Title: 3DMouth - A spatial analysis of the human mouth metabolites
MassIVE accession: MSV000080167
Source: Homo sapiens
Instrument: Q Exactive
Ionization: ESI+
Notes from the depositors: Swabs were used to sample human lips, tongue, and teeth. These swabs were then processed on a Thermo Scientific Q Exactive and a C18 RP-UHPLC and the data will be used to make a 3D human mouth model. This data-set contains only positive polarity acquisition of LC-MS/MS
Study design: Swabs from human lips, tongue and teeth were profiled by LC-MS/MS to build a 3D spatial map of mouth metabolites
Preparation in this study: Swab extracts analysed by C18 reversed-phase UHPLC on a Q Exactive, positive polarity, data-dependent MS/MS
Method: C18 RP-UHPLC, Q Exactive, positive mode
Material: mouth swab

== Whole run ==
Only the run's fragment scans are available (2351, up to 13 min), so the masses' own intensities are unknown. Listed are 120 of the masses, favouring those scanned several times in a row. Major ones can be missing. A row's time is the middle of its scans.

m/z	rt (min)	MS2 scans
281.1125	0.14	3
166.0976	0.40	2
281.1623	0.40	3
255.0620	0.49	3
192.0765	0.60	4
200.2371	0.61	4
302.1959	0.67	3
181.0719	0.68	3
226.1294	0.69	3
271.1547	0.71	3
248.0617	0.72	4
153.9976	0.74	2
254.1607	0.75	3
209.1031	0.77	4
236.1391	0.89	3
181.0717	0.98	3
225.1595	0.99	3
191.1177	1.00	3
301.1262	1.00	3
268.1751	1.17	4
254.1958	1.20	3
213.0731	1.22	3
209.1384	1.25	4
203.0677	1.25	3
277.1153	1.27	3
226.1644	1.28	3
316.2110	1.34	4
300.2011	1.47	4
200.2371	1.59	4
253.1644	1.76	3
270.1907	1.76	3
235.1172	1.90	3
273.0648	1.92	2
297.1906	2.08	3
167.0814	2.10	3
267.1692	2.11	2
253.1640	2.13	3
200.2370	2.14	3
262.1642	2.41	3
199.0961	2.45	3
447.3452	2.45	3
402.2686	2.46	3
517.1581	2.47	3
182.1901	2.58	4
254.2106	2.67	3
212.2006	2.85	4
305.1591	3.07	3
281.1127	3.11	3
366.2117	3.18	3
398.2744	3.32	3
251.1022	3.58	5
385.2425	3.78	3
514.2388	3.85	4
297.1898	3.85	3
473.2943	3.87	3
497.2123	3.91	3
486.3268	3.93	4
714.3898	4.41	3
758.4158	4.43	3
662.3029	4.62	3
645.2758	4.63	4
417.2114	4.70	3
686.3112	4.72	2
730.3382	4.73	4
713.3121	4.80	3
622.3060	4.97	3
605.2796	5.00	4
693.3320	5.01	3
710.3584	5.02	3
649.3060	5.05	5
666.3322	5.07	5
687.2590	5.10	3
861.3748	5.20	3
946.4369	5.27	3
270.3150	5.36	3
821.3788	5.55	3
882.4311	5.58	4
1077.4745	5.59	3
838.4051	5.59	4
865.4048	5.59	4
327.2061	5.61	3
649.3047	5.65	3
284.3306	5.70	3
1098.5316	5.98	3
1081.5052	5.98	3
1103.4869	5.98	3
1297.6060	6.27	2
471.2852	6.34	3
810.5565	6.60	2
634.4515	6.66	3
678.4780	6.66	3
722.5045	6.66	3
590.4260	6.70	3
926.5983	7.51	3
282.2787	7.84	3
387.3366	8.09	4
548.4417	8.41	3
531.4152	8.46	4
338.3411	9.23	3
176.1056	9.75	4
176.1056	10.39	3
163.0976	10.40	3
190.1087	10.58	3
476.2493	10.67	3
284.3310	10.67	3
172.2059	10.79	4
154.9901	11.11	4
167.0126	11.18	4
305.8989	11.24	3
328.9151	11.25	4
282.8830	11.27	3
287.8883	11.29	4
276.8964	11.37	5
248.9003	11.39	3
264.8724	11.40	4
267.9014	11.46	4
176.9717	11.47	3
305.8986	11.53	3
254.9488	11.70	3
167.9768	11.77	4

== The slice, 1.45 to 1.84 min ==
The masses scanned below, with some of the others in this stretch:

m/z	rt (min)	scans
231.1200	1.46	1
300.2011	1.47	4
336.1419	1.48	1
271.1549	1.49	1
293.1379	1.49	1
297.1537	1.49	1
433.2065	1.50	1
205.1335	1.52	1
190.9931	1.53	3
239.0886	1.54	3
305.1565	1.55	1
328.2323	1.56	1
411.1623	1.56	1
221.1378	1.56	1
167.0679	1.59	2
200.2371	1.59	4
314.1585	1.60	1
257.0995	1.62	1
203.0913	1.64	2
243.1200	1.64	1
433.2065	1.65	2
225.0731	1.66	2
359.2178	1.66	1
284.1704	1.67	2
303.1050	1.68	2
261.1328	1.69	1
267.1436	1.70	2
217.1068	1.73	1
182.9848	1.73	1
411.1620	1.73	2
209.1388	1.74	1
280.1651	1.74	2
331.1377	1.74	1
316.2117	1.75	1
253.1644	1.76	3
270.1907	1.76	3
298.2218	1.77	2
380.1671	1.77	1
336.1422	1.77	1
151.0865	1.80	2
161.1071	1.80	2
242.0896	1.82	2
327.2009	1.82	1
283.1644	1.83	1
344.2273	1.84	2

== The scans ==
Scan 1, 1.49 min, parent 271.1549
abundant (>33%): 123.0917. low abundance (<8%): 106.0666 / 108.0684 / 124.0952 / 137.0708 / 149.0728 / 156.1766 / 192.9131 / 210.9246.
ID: Best ion formula, uncertain: C15H19N4O+. Confidence 0.54.
Ranked candidates for C15H18N4O [M+H]+: 1,3-bis(5-amino-2-methylphenyl)urea, Cc1ccc(N)cc1NC(=O)Nc1cc(N)ccc1C: 0.23; 1,3-bis(3-amino-4-methylphenyl)urea, Cc1ccc(NC(=O)Nc2ccc(C)c(N)c2)cc1N: 0.07; none of these: 0.70
Peak formulas, by exact mass: 123.0917: C7H11N2+; 137.0708: C7H9N2O+; 149.0728: C8H9N2O+

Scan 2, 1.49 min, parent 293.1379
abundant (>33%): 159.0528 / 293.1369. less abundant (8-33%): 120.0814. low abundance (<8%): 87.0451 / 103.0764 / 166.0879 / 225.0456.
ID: Best ion formula, uncertain: C15H18N4NaO+. This ion alone may not settle the call. Confidence 0.73.
Peak formulas, by exact mass: 120.0814: C8H10N+; 159.0528: C7H8N2NaO+; 293.1369: C15H18N4NaO+ (precursor)

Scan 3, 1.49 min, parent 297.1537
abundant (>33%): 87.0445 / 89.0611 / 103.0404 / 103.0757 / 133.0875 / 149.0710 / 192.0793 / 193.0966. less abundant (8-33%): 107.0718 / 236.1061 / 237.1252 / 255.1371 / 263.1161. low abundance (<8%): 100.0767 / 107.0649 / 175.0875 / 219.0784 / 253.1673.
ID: Best ion formula, uncertain: C12H25O8+. Confidence 0.80.
Ranked candidates for C12H24O8 [M+H]+: COC(=O)OCCOCCOCCOCCOCCO: 0.13; none of these: 0.87
Peak formulas, by exact mass: 87.0445: C4H7O2+; 89.0611: C4H9O2+; 103.0404: C4H7O3+; 103.0757: C5H11O2+; 107.0718: C4H11O3+; 253.1673: C11H25O6+ (loss of CO2); 263.1161: C11H19O7+

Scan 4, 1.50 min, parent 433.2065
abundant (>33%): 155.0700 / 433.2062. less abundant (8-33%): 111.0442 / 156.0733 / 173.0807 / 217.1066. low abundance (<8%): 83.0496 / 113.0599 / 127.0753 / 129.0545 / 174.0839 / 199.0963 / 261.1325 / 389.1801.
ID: [M+H]+ of C20H32O10; best candidate, uncertain: 1,4,7,14,17,20-hexaoxacyclohexacosane-8,13,21,26-tetrone, O=C1CCCCC(=O)OCCOCCOC(=O)CCCCC(=O)OCCOCCO1. Confidence 0.67. Likely class: Carboxylic acids and derivatives.
Ranked candidates for C20H32O10 [M+H]+: 1,4,7,14,17,20-hexaoxacyclohexacosane-8,13,21,26-tetrone, O=C1CCCCC(=O)OCCOCCOC(=O)CCCCC(=O)OCCOCCO1: 0.67; none of these: 0.33
Peak formulas, by exact mass: 83.0496: C5H7O+; 111.0442: C6H7O2+; 127.0753: C7H11O2+; 129.0545: C6H9O3+; 173.0807: C8H13O4+; 217.1066: C10H17O5+; 389.1801: C18H29O9+ (loss of C2H4O); 433.2062: C20H33O10+ (precursor)

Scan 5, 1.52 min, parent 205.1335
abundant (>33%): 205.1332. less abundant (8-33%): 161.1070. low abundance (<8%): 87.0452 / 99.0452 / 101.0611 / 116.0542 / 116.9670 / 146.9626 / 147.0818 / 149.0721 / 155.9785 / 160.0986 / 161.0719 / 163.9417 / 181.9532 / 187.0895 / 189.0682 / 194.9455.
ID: Ion C12H17N2O+, likely [M+H]+ of C12H16N2O; structure open.

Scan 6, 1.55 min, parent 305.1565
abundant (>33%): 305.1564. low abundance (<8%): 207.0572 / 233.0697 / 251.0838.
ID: Best ion formula, uncertain: C12H26NaO7+. A better scan would help confirm this.

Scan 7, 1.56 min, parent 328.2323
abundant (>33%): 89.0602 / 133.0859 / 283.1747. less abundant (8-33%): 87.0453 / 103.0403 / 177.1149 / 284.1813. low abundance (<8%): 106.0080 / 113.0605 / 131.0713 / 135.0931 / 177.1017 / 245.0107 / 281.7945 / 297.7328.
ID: Best ion formula, uncertain: C14H34NO7+. Confidence 0.90. Likely class: Organooxygen compounds.
Peak formulas, by exact mass: 87.0453: C4H7O2+; 89.0602: C4H9O2+; 103.0403: C4H7O3+; 113.0605: C6H9O2+; 131.0713: C6H11O3+; 283.1747: C12H27O7+ (loss of C2H7N)

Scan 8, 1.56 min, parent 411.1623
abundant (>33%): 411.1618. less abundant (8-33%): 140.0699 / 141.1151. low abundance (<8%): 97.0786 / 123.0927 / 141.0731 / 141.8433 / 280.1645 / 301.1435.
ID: Composition C18H28NaO9+; not identified further. This ion alone may not settle the call.

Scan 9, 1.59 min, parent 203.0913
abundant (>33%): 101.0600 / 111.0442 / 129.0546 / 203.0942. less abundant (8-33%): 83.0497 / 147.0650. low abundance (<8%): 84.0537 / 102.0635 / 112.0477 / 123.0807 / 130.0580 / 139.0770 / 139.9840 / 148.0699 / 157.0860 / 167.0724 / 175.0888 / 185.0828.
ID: Ion C9H15O5+, likely [M+H]+ of C9H14O5; structure open. Confidence 0.72.
Ranked candidates: 6-(2,3-dihydroxypropoxy)-6-oxohexanoic acid, O=C(O)CCCCC(=O)OCC(O)CO as [M+H-H2O]+: 0.09; 6-(oxiran-2-ylmethoxy)-6-oxohexanoic acid, O=C(O)CCCCC(=O)OCC1CO1 as [M+H]+: 0.03; O=C1CCCCC(=O)OCC(O)CO1 as [M+H]+ (in silico): 0.03; none of these: 0.85
Peak formulas, by exact mass: 83.0497: C5H7O+; 101.0600: C5H9O2+; 111.0442: C6H7O2+ (loss of C3H8O3); 123.0807: C8H11O+ (loss of CH4O4); 129.0546: C6H9O3+ (loss of C3H6O2); 147.0650: C6H11O4+ (loss of C3H4O); 157.0860: C8H13O3+ (loss of CH2O2); 203.0942: C9H15O5+ (precursor)

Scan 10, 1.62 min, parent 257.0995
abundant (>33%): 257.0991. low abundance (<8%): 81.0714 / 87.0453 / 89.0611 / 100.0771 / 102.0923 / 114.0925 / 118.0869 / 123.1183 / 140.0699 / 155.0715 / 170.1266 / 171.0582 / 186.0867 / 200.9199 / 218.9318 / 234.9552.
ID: Best ion formula, uncertain: C10H18NaO6+. This ion alone may not settle the call.

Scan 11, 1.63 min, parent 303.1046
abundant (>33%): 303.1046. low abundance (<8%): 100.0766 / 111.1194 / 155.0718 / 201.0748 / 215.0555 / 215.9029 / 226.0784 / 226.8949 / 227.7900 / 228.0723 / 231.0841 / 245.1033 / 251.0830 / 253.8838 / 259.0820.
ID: Ion C11H20NaO8+, likely [M+Na]+ of C11H20O8; structure open. Confidence 0.83.
Peak formulas, by exact mass: 245.1033: C11H17O6+; 303.1046: C11H20NaO8+ (precursor)

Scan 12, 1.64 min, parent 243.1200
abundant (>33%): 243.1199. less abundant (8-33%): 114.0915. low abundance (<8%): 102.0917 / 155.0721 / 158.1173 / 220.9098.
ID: Composition C10H20NaO5+; not identified further. This ion alone may not settle the call.

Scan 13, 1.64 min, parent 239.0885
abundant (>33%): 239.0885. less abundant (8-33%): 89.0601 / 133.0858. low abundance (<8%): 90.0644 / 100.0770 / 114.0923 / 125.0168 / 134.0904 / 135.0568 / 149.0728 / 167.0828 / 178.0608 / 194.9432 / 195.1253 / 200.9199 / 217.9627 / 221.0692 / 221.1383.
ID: [M+Na]+ of C10H16O5; best candidate, uncertain: Lactone G (AA-DEG), O=C1CCCCC(=O)OCCOCCO1. This ion alone may not settle the call. Confidence 0.58.
Peak formulas, by exact mass: 89.0601: C4H9O2+; 239.0885: C10H16NaO5+ (precursor)

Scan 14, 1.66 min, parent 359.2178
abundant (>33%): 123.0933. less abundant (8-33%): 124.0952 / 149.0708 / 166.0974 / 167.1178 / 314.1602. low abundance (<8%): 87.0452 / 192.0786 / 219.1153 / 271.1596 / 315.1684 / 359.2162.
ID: Best ion formula, uncertain: C18H27N6O2+. Confidence 0.65.
Peak formulas, by exact mass: 123.0933: C7H11N2+; 149.0708: C8H9N2O+; 166.0974: C8H12N3O+; 167.1178: C9H15N2O+; 314.1602: C16H20N5O2+ (loss of C2H7N); 359.2162: C18H27N6O2+ (precursor)

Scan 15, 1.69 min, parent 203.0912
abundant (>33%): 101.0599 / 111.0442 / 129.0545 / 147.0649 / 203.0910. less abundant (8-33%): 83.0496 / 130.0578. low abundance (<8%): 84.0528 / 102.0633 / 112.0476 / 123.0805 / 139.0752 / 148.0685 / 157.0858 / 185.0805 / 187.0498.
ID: Ion C9H15O5+, likely [M+H]+ of C9H14O5; structure open. Confidence 0.72.
Ranked candidates: 6-(2,3-dihydroxypropoxy)-6-oxohexanoic acid, O=C(O)CCCCC(=O)OCC(O)CO as [M+H-H2O]+: 0.09; 6-(oxiran-2-ylmethoxy)-6-oxohexanoic acid, O=C(O)CCCCC(=O)OCC1CO1 as [M+H]+: 0.03; O=C1CCCCC(=O)OCC(O)CO1 as [M+H]+ (in silico): 0.03; none of these: 0.85
Peak formulas, by exact mass: 83.0496: C5H7O+; 101.0599: C5H9O2+; 111.0442: C6H7O2+ (loss of C3H8O3); 123.0805: C8H11O+ (loss of CH4O4); 129.0545: C6H9O3+ (loss of C3H6O2); 147.0649: C6H11O4+ (loss of C3H4O); 157.0858: C8H13O3+ (loss of CH2O2); 203.0910: C9H15O5+ (precursor)

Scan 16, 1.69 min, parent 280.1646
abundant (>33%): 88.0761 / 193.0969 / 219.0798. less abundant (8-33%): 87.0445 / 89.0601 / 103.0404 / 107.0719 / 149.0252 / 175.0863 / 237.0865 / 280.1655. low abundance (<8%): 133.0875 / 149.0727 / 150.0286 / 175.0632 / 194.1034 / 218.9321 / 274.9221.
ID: Best ion formula, uncertain: C14H22N3O3+. Confidence 0.52.
Peak formulas, by exact mass: 87.0445: C4H7O2+; 88.0761: C4H10NO+; 103.0404: C4H7O3+; 107.0719: C4H11O3+; 149.0252: C8H5O3+; 149.0727: C8H9N2O+; 175.0863: C10H11N2O+; 193.0969: C10H13N2O2+ (loss of C4H9NO); 280.1655: C14H22N3O3+ (precursor)

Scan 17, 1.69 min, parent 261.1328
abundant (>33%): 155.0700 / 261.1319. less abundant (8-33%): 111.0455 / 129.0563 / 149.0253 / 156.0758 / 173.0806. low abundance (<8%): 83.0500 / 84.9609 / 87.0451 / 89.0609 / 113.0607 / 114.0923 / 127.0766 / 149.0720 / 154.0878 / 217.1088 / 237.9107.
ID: Reads as magnesium adduct ion (MgC12H19N3O2+). Confidence 0.65.

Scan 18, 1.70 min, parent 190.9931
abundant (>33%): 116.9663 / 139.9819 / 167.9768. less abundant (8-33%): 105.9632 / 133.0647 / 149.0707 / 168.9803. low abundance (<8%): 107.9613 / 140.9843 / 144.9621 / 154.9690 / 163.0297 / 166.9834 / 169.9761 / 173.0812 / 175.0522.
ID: Likely inorganic or metal-containing ion. Confidence 0.80.

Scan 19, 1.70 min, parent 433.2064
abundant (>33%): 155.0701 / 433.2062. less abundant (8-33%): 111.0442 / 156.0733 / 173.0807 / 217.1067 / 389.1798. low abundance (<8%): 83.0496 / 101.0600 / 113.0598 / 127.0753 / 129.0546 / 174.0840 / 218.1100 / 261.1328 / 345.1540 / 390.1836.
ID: [M+H]+ of C20H32O10; best candidate, uncertain: 1,4,7,14,17,20-hexaoxacyclohexacosane-8,13,21,26-tetrone, O=C1CCCCC(=O)OCCOCCOC(=O)CCCCC(=O)OCCOCCO1. Confidence 0.67. Likely class: Carboxylic acids and derivatives.
Ranked candidates for C20H32O10 [M+H]+: 1,4,7,14,17,20-hexaoxacyclohexacosane-8,13,21,26-tetrone, O=C1CCCCC(=O)OCCOCCOC(=O)CCCCC(=O)OCCOCCO1: 0.67; none of these: 0.33
Peak formulas, by exact mass: 83.0496: C5H7O+; 111.0442: C6H7O2+; 127.0753: C7H11O2+; 129.0546: C6H9O3+; 173.0807: C8H13O4+; 217.1067: C10H17O5+; 389.1798: C18H29O9+ (loss of C2H4O); 433.2062: C20H33O10+ (precursor)

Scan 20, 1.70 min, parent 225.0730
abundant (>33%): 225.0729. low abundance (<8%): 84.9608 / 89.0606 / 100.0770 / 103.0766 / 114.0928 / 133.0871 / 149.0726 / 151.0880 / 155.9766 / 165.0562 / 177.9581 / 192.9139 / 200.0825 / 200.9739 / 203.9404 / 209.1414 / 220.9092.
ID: Appears at about the same time as scan 9, and together they fit one molecule, C9H14O5, as [M+H]+ there and [M+Na]+ here. The ion is then C9H14NaO5+.

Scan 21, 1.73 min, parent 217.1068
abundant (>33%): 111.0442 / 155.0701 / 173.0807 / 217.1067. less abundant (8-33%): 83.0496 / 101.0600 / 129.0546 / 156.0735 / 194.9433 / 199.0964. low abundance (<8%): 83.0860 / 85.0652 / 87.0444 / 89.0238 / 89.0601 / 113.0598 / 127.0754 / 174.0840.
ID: [M+H]+ of C10H16O5; best candidate, uncertain: Lactone G (AA-DEG), O=C1CCCCC(=O)OCCOCCO1. Confidence 0.63.
Ranked candidates for C10H16O5 [M+H]+: Lactone G (AA-DEG), O=C1CCCCC(=O)OCCOCCO1: 0.63; none of these: 0.37
Peak formulas, by exact mass: 83.0496: C5H7O+; 89.0601: C4H9O2+; 101.0600: C5H9O2+; 111.0442: C6H7O2+; 127.0754: C7H11O2+ (loss of C3H6O3); 129.0546: C6H9O3+ (loss of C4H8O2); 173.0807: C8H13O4+ (loss of C2H4O); 199.0964: C10H15O4+ (loss of H2O); 217.1067: C10H17O5+ (precursor)

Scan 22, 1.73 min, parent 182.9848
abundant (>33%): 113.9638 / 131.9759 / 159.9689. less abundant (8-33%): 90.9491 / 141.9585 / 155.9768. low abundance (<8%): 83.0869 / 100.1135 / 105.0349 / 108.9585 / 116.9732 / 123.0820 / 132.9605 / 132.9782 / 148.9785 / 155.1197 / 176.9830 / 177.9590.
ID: Likely inorganic or metal-containing ion. Confidence 0.80.

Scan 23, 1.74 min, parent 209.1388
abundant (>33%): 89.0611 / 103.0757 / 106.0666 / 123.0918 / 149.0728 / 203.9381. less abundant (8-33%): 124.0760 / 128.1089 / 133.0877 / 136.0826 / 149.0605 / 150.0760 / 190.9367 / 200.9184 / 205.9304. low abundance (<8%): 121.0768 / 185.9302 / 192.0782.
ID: Composition C9H21O5+; not identified further. Much of the strong signal is not assigned to this ion.

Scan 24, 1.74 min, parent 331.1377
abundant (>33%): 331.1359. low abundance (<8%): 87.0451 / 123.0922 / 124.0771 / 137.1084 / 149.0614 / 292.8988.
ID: Best ion formula, uncertain: C13H24NaO8+. This ion alone may not settle the call.

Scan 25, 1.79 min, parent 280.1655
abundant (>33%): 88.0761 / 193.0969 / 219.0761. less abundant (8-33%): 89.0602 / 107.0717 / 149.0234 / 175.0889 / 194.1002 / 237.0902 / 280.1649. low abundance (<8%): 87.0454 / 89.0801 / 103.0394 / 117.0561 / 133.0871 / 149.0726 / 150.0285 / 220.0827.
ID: Best ion formula, uncertain: C14H22N3O3+. Confidence 0.52.
Peak formulas, by exact mass: 87.0454: C4H7O2+; 88.0761: C4H10NO+; 103.0394: C4H7O3+; 107.0717: C4H11O3+; 117.0561: C5H9O3+; 149.0234: C8H5O3+; 149.0726: C8H9N2O+; 175.0889: C10H11N2O+; 193.0969: C10H13N2O2+ (loss of C4H9NO); 280.1649: C14H22N3O3+ (precursor)

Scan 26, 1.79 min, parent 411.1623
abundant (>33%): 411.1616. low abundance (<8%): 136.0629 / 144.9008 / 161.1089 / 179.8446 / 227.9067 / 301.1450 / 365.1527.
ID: Best ion formula, uncertain: C16H23N6O7+. A better scan would help confirm this.

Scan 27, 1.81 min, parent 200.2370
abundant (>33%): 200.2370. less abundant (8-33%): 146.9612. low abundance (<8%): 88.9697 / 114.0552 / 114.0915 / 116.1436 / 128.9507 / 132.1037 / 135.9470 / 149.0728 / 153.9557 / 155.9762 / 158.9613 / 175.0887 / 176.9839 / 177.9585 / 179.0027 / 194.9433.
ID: Best ion formula, uncertain: C13H30N+.

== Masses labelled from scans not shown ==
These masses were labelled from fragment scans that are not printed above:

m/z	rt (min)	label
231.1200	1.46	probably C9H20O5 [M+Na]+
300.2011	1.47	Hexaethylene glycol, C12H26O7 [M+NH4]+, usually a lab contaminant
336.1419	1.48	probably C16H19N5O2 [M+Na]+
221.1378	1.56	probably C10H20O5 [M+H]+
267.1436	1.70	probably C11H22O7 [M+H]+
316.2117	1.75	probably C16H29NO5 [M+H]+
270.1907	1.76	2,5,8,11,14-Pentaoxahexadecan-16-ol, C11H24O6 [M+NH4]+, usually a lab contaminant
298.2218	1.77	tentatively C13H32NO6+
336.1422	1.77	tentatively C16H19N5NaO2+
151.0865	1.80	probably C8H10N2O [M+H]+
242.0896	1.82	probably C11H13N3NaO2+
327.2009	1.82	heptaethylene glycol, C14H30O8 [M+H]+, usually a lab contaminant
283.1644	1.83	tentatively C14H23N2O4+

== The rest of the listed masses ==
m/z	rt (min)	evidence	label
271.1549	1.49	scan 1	tentatively C15H19N4O+
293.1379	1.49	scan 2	tentatively C15H18N4NaO+
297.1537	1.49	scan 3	tentatively C12H25O8+
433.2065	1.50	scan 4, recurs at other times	tentatively 1,4,7,14,17,20-hexaoxacyclohexacosane-8,13,21,26-tetrone, C20H32O10 [M+H]+, usually a lab contaminant (perhaps background, or a peak's tail)
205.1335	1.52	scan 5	probably C12H16N2O [M+H]+
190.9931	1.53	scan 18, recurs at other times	probably an inorganic or metal-containing ion (perhaps background, or a peak's tail)
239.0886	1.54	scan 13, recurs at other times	tentatively Lactone G (AA-DEG), C10H16O5 [M+Na]+, usually a lab contaminant (perhaps background, or a peak's tail)
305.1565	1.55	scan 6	tentatively C12H26NaO7+
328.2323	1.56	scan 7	tentatively C14H34NO7+
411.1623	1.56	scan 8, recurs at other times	probably C18H28NaO9+ (perhaps background, or a peak's tail)
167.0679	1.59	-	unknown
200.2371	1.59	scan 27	tentatively C13H30N+
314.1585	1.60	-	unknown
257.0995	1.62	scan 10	tentatively C10H18NaO6+
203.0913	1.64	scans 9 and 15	probably C9H14O5 [M+H]+
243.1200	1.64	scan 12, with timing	probably [M+Na]+ of the molecule that gives 221.1378 (C10H20O5)
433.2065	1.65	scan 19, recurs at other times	tentatively 1,4,7,14,17,20-hexaoxacyclohexacosane-8,13,21,26-tetrone, C20H32O10 [M+H]+, usually a lab contaminant (perhaps background, or a peak's tail)
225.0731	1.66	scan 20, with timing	probably [M+Na]+ of the molecule that gives 203.0913 (C9H14O5)
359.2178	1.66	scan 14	tentatively C18H27N6O2+
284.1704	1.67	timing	probably [M+NH4]+ of the molecule that gives 267.1436 (C11H22O7)
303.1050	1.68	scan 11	probably C11H20O8 [M+Na]+
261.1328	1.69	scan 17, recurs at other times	probably a magnesium adduct ion (perhaps background, or a peak's tail)
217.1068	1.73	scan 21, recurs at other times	tentatively Lactone G (AA-DEG), C10H16O5 [M+H]+, usually a lab contaminant (perhaps background, or a peak's tail)
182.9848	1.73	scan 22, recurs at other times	probably an inorganic or metal-containing ion (perhaps background, or a peak's tail)
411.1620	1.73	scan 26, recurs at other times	tentatively C16H23N6O7+ (perhaps background, or a peak's tail)
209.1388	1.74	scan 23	probably C9H21O5+ (the spectrum may be mixed)
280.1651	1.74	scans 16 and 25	tentatively C14H22N3O3+
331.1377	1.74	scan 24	tentatively C13H24NaO8+
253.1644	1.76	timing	probably [M+H]+ of the molecule that gives 270.1907 (2,5,8,11,14-Pentaoxahexadecan-16-ol), usually a lab contaminant
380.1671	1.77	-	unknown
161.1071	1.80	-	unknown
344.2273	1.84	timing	probably [M+NH4]+ of the molecule that gives 327.2009 (heptaethylene glycol), usually a lab contaminant

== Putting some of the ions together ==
- At 1.56 min, 2 masses probably come from one molecule, C10H20O5: 221.1378 [M+H]+ and 243.1200 [M+Na]+.
- At 1.64 min, 2 masses probably come from one molecule, C9H14O5: 203.0913 [M+H]+ and 225.0731 [M+Na]+.
- At 1.70 min, 2 masses probably come from one molecule, C11H22O7: 267.1436 [M+H]+ and 284.1704 [M+NH4]+.
- At 1.76 min, 2 masses probably come from one molecule, 2,5,8,11,14-Pentaoxahexadecan-16-ol (C11H24O6), usually a lab contaminant: 270.1907 [M+NH4]+ and 253.1644 [M+H]+.
- At 1.82 min, 2 masses probably come from one molecule, heptaethylene glycol (C14H30O8), usually a lab contaminant: 327.2009 [M+H]+ and 344.2273 [M+NH4]+.